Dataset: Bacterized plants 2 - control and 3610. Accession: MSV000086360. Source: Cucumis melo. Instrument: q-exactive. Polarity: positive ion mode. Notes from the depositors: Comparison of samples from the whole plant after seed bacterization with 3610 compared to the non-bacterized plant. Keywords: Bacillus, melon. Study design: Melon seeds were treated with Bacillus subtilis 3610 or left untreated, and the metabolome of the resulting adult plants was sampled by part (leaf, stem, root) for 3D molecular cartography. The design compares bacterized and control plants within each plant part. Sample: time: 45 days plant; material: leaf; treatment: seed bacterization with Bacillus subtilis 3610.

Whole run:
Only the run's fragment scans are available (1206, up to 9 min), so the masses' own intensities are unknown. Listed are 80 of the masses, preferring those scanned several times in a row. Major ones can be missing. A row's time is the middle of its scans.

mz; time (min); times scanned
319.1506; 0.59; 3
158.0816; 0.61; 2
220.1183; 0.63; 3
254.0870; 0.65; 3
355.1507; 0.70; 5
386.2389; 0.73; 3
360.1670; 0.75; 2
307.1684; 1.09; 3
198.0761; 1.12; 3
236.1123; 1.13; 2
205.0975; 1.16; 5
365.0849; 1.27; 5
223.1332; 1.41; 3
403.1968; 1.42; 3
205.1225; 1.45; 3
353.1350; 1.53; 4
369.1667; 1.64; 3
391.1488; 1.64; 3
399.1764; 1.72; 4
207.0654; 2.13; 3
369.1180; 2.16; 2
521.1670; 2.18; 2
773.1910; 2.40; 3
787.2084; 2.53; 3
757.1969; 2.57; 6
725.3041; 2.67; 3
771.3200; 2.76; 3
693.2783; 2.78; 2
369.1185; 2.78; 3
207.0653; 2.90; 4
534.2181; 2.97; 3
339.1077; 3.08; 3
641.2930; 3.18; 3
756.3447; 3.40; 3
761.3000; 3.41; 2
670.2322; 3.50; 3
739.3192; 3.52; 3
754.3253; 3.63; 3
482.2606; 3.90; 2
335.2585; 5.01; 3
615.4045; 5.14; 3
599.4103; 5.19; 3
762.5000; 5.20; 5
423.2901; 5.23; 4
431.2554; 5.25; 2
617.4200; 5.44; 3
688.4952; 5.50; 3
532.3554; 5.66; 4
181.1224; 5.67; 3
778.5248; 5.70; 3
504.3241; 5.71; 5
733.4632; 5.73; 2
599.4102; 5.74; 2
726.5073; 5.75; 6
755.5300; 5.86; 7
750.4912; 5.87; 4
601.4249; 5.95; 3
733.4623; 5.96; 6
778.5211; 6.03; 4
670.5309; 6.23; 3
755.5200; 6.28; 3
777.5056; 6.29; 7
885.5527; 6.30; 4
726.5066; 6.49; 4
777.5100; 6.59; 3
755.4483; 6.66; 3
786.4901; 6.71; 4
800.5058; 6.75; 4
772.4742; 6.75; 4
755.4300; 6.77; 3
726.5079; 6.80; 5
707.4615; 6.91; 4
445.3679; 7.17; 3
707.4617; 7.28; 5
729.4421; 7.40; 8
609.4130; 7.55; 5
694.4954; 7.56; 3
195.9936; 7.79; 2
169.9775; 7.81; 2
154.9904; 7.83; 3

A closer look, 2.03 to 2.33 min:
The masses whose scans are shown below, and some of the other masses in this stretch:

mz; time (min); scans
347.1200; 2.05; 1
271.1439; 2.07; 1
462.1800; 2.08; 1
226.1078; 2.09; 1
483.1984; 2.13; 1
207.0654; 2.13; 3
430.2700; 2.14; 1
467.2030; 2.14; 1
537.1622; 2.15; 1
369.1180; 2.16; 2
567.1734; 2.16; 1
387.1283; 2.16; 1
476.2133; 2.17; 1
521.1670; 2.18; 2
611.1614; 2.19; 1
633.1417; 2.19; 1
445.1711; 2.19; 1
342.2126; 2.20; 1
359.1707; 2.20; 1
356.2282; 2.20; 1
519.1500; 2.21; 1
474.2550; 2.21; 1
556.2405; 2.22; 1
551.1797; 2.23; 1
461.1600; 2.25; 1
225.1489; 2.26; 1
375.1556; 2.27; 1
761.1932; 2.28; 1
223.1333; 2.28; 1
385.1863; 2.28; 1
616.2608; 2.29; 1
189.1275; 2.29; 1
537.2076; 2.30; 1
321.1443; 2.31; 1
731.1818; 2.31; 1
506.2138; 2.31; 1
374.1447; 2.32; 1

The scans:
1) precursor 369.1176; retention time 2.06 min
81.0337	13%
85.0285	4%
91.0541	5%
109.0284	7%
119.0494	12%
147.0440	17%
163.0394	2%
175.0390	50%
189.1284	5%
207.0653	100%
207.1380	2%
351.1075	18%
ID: Composition C17H21O9+; not identified further. Class: Cinnamic acids and derivatives.
Peaks:
- m/z 81.0337 C5H5O+
- m/z 85.0285 C4H5O2+
- m/z 91.0541 C7H7+
- m/z 109.0284 C6H5O2+
- m/z 119.0494 C8H7O+
- m/z 147.0440 C9H7O2+
- m/z 175.0390 C10H7O3+
- m/z 189.1284 C13H17O+
- m/z 207.0653 C11H11O4+
- m/z 351.1075 C17H19O8+ (loss of H2O)

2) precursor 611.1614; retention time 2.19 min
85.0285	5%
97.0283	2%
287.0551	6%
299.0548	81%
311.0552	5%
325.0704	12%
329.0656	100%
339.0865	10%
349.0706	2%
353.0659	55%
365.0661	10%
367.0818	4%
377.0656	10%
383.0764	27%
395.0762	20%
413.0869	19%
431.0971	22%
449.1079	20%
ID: Composition C27H31O16+; not identified further. Class: Flavonoids.
Peaks:
- m/z 85.0285 C4H5O2+
- m/z 287.0551 C15H11O6+
- m/z 299.0548 C16H11O6+
- m/z 311.0552 C17H11O6+
- m/z 325.0704 C18H13O6+
- m/z 329.0656 C17H13O7+
- m/z 339.0865 C19H15O6+
- m/z 353.0659 C19H13O7+
- m/z 383.0764 C20H15O8+
- m/z 413.0869 C21H17O9+
- m/z 431.0971 C21H19O10+
- m/z 449.1079 C21H21O11+

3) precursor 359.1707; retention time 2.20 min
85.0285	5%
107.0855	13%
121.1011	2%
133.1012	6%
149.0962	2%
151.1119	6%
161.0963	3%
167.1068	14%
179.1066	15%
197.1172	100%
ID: Likely formula C17H26O8 ([M+H]+, ion C17H27O8+).
Peaks:
- m/z 85.0285 C4H5O2+
- m/z 107.0855 C8H11+
- m/z 133.1012 C10H13+
- m/z 151.1119 C10H15O+
- m/z 167.1068 C10H15O2+
- m/z 179.1066 C11H15O2+
- m/z 197.1172 C11H17O3+

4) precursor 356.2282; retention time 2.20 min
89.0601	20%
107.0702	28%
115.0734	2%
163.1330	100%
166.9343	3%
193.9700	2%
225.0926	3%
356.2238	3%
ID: Tentative composition C15H34NO8+.
Peaks:
- m/z 89.0601 C4H9O2+
- m/z 107.0702 C4H11O3+
- m/z 163.1330 C8H19O3+

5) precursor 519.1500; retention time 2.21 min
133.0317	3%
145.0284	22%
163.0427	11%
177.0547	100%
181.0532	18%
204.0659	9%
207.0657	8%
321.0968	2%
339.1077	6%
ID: Likely formula C25H26O12 ([M+H]+, ion C25H27O12+).
Peaks:
- m/z 145.0284 C9H5O2+
- m/z 177.0547 C10H9O3+
- m/z 207.0657 C11H11O4+
- m/z 339.1077 C16H19O8+

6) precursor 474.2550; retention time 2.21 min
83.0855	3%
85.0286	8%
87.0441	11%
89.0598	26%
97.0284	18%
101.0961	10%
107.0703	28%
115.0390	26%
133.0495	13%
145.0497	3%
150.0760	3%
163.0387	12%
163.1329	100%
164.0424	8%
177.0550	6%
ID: Likely formula C19H36O12 ([M+NH4]+, ion C19H40NO12+). Class: Organooxygen compounds.
Peaks:
- m/z 85.0286 C4H5O2+
- m/z 87.0441 C4H7O2+
- m/z 89.0598 C4H9O2+
- m/z 97.0284 C5H5O2+
- m/z 101.0961 C6H13O+
- m/z 107.0703 C4H11O3+
- m/z 115.0390 C5H7O3+
- m/z 133.0495 C5H9O4+
- m/z 163.0387 C9H7O3+
- m/z 163.1329 C8H19O3+
- m/z 177.0550 C10H9O3+

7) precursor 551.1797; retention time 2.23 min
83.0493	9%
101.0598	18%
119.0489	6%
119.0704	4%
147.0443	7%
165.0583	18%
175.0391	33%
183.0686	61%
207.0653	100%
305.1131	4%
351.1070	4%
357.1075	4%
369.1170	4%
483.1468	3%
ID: Low-mass fragments fit 101.0598 C5H9O2+, 83.0493 C5H7O+.

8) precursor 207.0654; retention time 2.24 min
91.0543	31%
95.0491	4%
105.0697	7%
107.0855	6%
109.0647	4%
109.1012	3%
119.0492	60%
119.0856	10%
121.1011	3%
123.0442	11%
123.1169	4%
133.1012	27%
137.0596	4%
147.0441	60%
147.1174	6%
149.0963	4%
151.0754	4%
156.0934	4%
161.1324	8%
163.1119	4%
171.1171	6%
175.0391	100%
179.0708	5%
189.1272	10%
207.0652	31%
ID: Composition C11H11O4+; not identified further.
Peaks:
- m/z 91.0543 C7H7+
- m/z 95.0491 C6H7O+
- m/z 105.0697 C8H9+
- m/z 107.0855 C8H11+ (loss of C3O4)
- m/z 119.0492 C8H7O+ (loss of C3H4O3)
- m/z 119.0856 C9H11+ (loss of C2O4)
- m/z 123.0442 C7H7O2+ (loss of C4H4O2)
- m/z 147.0441 C9H7O2+ (loss of C2H4O2)
- m/z 175.0391 C10H7O3+ (loss of CH4O)
- m/z 179.0708 C10H11O3+ (loss of CO)
- m/z 207.0652 C11H11O4+ (precursor)

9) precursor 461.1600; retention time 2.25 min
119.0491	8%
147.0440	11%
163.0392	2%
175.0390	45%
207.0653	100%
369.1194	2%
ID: Tentative formulas, best first: C27H25O7+ 0.90. If right, neutral C27H24O7, [M+H]+. Assuming C27H25O7+: fragments: 207.0653 C11H11O4+, 175.0390 C10H7O3+, 147.0440 C9H7O2+, 119.0491 C8H7O+.

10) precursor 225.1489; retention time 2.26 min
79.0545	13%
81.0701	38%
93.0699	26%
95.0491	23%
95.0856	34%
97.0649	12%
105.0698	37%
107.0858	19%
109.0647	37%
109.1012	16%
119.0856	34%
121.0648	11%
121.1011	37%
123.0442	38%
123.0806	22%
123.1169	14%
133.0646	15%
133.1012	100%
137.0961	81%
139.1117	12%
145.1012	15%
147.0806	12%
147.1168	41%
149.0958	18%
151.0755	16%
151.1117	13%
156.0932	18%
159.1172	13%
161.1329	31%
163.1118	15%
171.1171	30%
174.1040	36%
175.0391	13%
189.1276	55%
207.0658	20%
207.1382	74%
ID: Composition C13H21O3+; not identified further.
Peaks:
- m/z 79.0545 C6H7+
- m/z 81.0701 C6H9+
- m/z 93.0699 C7H9+
- m/z 95.0491 C6H7O+
- m/z 95.0856 C7H11+
- m/z 97.0649 C6H9O+
- m/z 105.0698 C8H9+
- m/z 107.0858 C8H11+
- m/z 109.0647 C7H9O+
- m/z 109.1012 C8H13+
- m/z 119.0856 C9H11+
- m/z 121.0648 C8H9O+
- m/z 121.1011 C9H13+
- m/z 123.0442 C7H7O2+
- m/z 123.0806 C8H11O+
- m/z 123.1169 C9H15+
- m/z 133.1012 C10H13+ (loss of C3H8O3)
- m/z 137.0961 C9H13O+ (loss of C4H8O2)
- m/z 139.1117 C9H15O+ (loss of C4H6O2)
- m/z 145.1012 C11H13+
- m/z 147.0806 C10H11O+
- m/z 147.1168 C11H15+ (loss of C2H6O3)
- m/z 149.0958 C10H13O+ (loss of C3H8O2)
- m/z 151.0755 C9H11O2+ (loss of C4H10O)
- m/z 151.1117 C10H15O+ (loss of C3H6O2)
- m/z 156.0932 C12H12+•
- m/z 159.1172 C12H15+
- m/z 161.1329 C12H17+ (loss of CH2O2 + H2O)
- m/z 163.1118 C11H15O+ (loss of C2H6O2)
- m/z 171.1171 C13H15+ (loss of 3 H2O)
- m/z 174.1040 C12H14O+•
- m/z 189.1276 C13H17O+ (loss of 2 H2O)
- m/z 207.1382 C13H19O2+ (loss of H2O)

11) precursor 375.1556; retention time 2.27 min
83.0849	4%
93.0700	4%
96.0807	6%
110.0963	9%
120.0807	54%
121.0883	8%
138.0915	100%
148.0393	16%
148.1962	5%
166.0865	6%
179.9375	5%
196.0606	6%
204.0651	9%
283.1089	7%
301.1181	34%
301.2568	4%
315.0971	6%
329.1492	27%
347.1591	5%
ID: Likely formula C19H22N2O6 ([M+H]+, ion C19H23N2O6+).
Peaks:
- m/z 83.0849 C6H11+
- m/z 93.0700 C7H9+
- m/z 96.0807 C6H10N+
- m/z 110.0963 C7H12N+
- m/z 120.0807 C8H10N+
- m/z 138.0915 C8H12NO+
- m/z 148.0393 C8H6NO2+
- m/z 166.0865 C9H12NO2+
- m/z 196.0606 C9H10NO4+
- m/z 204.0651 C11H10NO3+
- m/z 283.1089 C16H15N2O3+ (loss of C3H8O3)
- m/z 301.1181 C16H17N2O4+ (loss of C3H6O2)
- m/z 315.0971 C16H15N2O5+ (loss of C3H8O)
- m/z 329.1492 C18H21N2O4+ (loss of CH2O2)

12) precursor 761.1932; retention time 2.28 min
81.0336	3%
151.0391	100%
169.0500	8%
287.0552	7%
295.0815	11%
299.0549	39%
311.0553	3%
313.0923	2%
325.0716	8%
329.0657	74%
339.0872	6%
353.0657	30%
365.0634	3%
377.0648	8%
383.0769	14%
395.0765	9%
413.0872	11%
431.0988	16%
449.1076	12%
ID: Likely formula C35H36O19 ([M+H]+, ion C35H37O19+).
Peaks:
- m/z 151.0391 C8H7O3+
- m/z 169.0500 C8H9O4+
- m/z 287.0552 C15H11O6+
- m/z 295.0815 C14H15O7+
- m/z 299.0549 C16H11O6+
- m/z 325.0716 C18H13O6+
- m/z 329.0657 C17H13O7+
- m/z 339.0872 C19H15O6+
- m/z 353.0657 C19H13O7+
- m/z 377.0648 C21H13O7+
- m/z 383.0769 C20H15O8+
- m/z 395.0765 C21H15O8+
- m/z 413.0872 C21H17O9+
- m/z 431.0988 C21H19O10+
- m/z 449.1076 C21H21O11+
Possible structures for C35H36O19 [M+H]+ (probability):
- COc1cc(C(=O)OCC2OC(OC3C(c4c(O)cc5oc(-c6ccc(O)c(O)c6)cc(=O)c5c4O)OC(CO)C(O)C3O)C(O)C(O)C2O)ccc1O (in silico) (0.16)
- COc1cc(C(=O)OCC2OC(Oc3cc4oc(-c5ccc(O)c(O)c5)cc(=O)c4c(O)c3C3OC(CO)C(O)C(O)C3O)C(O)C(O)C2O)ccc1O (in silico) (0.06)
- something else (0.78)

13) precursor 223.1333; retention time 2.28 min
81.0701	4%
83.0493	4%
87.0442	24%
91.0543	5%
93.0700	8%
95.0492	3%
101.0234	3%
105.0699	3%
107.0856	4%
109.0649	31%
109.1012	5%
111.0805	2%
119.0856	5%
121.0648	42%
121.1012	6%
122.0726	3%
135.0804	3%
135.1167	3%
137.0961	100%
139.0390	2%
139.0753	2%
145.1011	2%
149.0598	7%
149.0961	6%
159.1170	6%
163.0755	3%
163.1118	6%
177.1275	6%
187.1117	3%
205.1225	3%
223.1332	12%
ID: Composition C13H19O3+; not identified further.
Peaks:
- m/z 81.0701 C6H9+
- m/z 83.0493 C5H7O+
- m/z 87.0442 C4H7O2+
- m/z 91.0543 C7H7+
- m/z 93.0700 C7H9+
- m/z 107.0856 C8H11+
- m/z 109.0649 C7H9O+
- m/z 109.1012 C8H13+
- m/z 119.0856 C9H11+
- m/z 121.0648 C8H9O+
- m/z 121.1012 C9H13+
- m/z 137.0961 C9H13O+ (loss of C4H6O2)
- m/z 149.0598 C9H9O2+ (loss of C4H10O)
- m/z 149.0961 C10H13O+ (loss of C3H6O2)
- m/z 159.1170 C12H15+ (loss of CH2O2 + H2O)
- m/z 163.1118 C11H15O+ (loss of C2H4O2)
- m/z 177.1275 C12H17O+ (loss of CH2O2)
- m/z 223.1332 C13H19O3+ (precursor)

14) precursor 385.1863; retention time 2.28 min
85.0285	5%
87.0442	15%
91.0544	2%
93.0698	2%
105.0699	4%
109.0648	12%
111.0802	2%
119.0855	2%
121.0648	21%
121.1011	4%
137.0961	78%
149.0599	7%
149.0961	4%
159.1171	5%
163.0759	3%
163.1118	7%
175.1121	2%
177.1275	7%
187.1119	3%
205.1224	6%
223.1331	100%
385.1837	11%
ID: Likely formula C19H28O8 ([M+H]+, ion C19H29O8+).
Peaks:
- m/z 85.0285 C4H5O2+
- m/z 87.0442 C4H7O2+
- m/z 105.0699 C8H9+
- m/z 109.0648 C7H9O+
- m/z 121.0648 C8H9O+
- m/z 137.0961 C9H13O+
- m/z 149.0599 C9H9O2+
- m/z 159.1171 C12H15+
- m/z 163.1118 C11H15O+
- m/z 177.1275 C12H17O+
- m/z 205.1224 C13H17O2+
- m/z 223.1331 C13H19O3+
- m/z 385.1837 C19H29O8+ (precursor)
Possible structures for C19H28O8 [M+H]+ (probability):
- CC1=CC(=O)CC(C)(C)C1C=CC(=O)COC1OC(CO)C(O)C(O)C1O (in silico) (0.10)
- Excoecarioside B, CC1C=CC2(O1)C(COC1OC(CO)C(O)C(O)C1O)=CC(=O)CC2(C)C (0.07)
- something else (0.83)

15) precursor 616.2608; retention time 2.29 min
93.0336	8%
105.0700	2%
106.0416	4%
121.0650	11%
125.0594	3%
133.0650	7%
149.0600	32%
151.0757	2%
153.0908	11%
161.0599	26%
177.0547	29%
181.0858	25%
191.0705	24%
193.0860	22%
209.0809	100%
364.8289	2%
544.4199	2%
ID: Tentatively COc1cc(C=CCO)cc(OC)c1OC(CO)C(O)c1cc(OC)c(OC2OC(CO)C(O)C(O)C2O)c(OC)c1 or a related isomer (C28H38O14, [M+NH4]+).
Peaks:
- m/z 93.0336 C6H5O+
- m/z 121.0650 C8H9O+
- m/z 133.0650 C9H9O+
- m/z 149.0600 C9H9O2+
- m/z 153.0908 C9H13O2+
- m/z 161.0599 C10H9O2+
- m/z 177.0547 C10H9O3+
- m/z 181.0858 C10H13O3+
- m/z 191.0705 C11H11O3+
- m/z 193.0860 C11H13O3+
- m/z 209.0809 C11H13O4+
Possible structures for C28H38O14 [M+NH4]+ (probability):
- COc1cc(C=CCO)cc(OC)c1OC(CO)C(O)c1cc(OC)c(OC2OC(CO)C(O)C(O)C2O)c(OC)c1 (0.11)
- COc1cc(C(O)C(COC2OC(CO)C(O)C(O)C2O)Oc2c(OC)cc(C=CCO)cc2OC)cc(OC)c1O (0.09)
- COc1cc(C(O)C(CO)Oc2c(OC)cc(C=CCOC3OC(CO)C(O)C(O)C3O)cc2OC)cc(OC)c1O (0.04)
- COc1cc(C(O)C(COC2C(O)OC(CO)C(O)C2O)Oc2c(OC)cc(C=CCO)cc2OC)cc(OC)c1O (0.03)
- something else (0.73)

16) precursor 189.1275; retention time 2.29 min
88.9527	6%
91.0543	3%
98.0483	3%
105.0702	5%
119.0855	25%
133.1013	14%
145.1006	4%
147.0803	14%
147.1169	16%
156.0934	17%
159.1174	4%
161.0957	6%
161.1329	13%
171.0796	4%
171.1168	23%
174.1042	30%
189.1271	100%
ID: Composition C13H17O+; not identified further.
Peaks:
- m/z 91.0543 C7H7+ (loss of C6H10O)
- m/z 105.0702 C8H9+ (loss of C5H8O)
- m/z 119.0855 C9H11+ (loss of C4H6O)
- m/z 133.1013 C10H13+ (loss of C3H4O)
- m/z 145.1006 C11H13+ (loss of C2H4O)
- m/z 147.0803 C10H11O+ (loss of C3H6)
- m/z 147.1169 C11H15+ (loss of C2H2O)
- m/z 156.0934 C12H12+•
- m/z 159.1174 C12H15+ (loss of CH2O)
- m/z 161.0957 C11H13O+ (loss of C2H4)
- m/z 161.1329 C12H17+ (loss of CO)
- m/z 171.1168 C13H15+ (loss of H2O)
- m/z 174.1042 C12H14O+•
- m/z 189.1271 C13H17O+ (precursor)

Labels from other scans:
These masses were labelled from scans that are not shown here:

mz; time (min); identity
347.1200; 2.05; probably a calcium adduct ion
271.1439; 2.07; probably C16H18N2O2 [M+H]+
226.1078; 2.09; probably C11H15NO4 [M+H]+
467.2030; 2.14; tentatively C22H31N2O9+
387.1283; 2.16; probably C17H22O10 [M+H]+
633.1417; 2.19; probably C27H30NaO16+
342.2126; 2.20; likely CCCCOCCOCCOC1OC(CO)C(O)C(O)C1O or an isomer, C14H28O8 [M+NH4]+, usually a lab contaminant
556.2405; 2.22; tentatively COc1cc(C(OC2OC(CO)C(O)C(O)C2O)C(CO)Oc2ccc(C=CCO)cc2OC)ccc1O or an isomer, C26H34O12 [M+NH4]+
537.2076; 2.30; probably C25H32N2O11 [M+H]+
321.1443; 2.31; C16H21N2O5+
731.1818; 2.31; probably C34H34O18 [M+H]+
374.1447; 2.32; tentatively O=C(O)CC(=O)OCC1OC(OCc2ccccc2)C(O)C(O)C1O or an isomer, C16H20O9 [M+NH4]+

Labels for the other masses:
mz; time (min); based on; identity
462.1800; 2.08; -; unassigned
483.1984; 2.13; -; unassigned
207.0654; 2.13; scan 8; C11H11O4+
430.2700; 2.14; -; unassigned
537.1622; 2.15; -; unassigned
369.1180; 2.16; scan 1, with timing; probably [M+H-H2O]+ of the molecule that gives 387.1283 (C17H22O10)
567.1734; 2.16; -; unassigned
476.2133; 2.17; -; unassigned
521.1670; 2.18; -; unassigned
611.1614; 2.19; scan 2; C27H31O16+
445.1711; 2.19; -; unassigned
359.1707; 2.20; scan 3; probably C17H26O8 [M+H]+
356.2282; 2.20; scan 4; tentatively C15H34NO8+
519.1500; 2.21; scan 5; probably C25H26O12 [M+H]+
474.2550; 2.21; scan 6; probably C19H36O12 [M+NH4]+
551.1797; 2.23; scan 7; unassigned
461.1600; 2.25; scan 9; unassigned
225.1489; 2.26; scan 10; C13H21O3+
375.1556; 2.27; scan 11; probably C19H22N2O6 [M+H]+
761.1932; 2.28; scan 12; probably C35H36O19 [M+H]+
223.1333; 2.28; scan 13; C13H19O3+
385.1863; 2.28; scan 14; probably C19H28O8 [M+H]+
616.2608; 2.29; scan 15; tentatively COc1cc(C=CCO)cc(OC)c1OC(CO)C(O)c1cc(OC)c(OC2OC(CO)C(O)C(O)C2O)c(OC)c1 or an isomer, C28H38O14 [M+NH4]+
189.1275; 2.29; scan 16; C13H17O+
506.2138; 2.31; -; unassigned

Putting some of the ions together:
- At 2.16 min, 2 masses probably come from one molecule, C17H22O10: 387.1283 [M+H]+ and 369.1180 [M+H-H2O]+.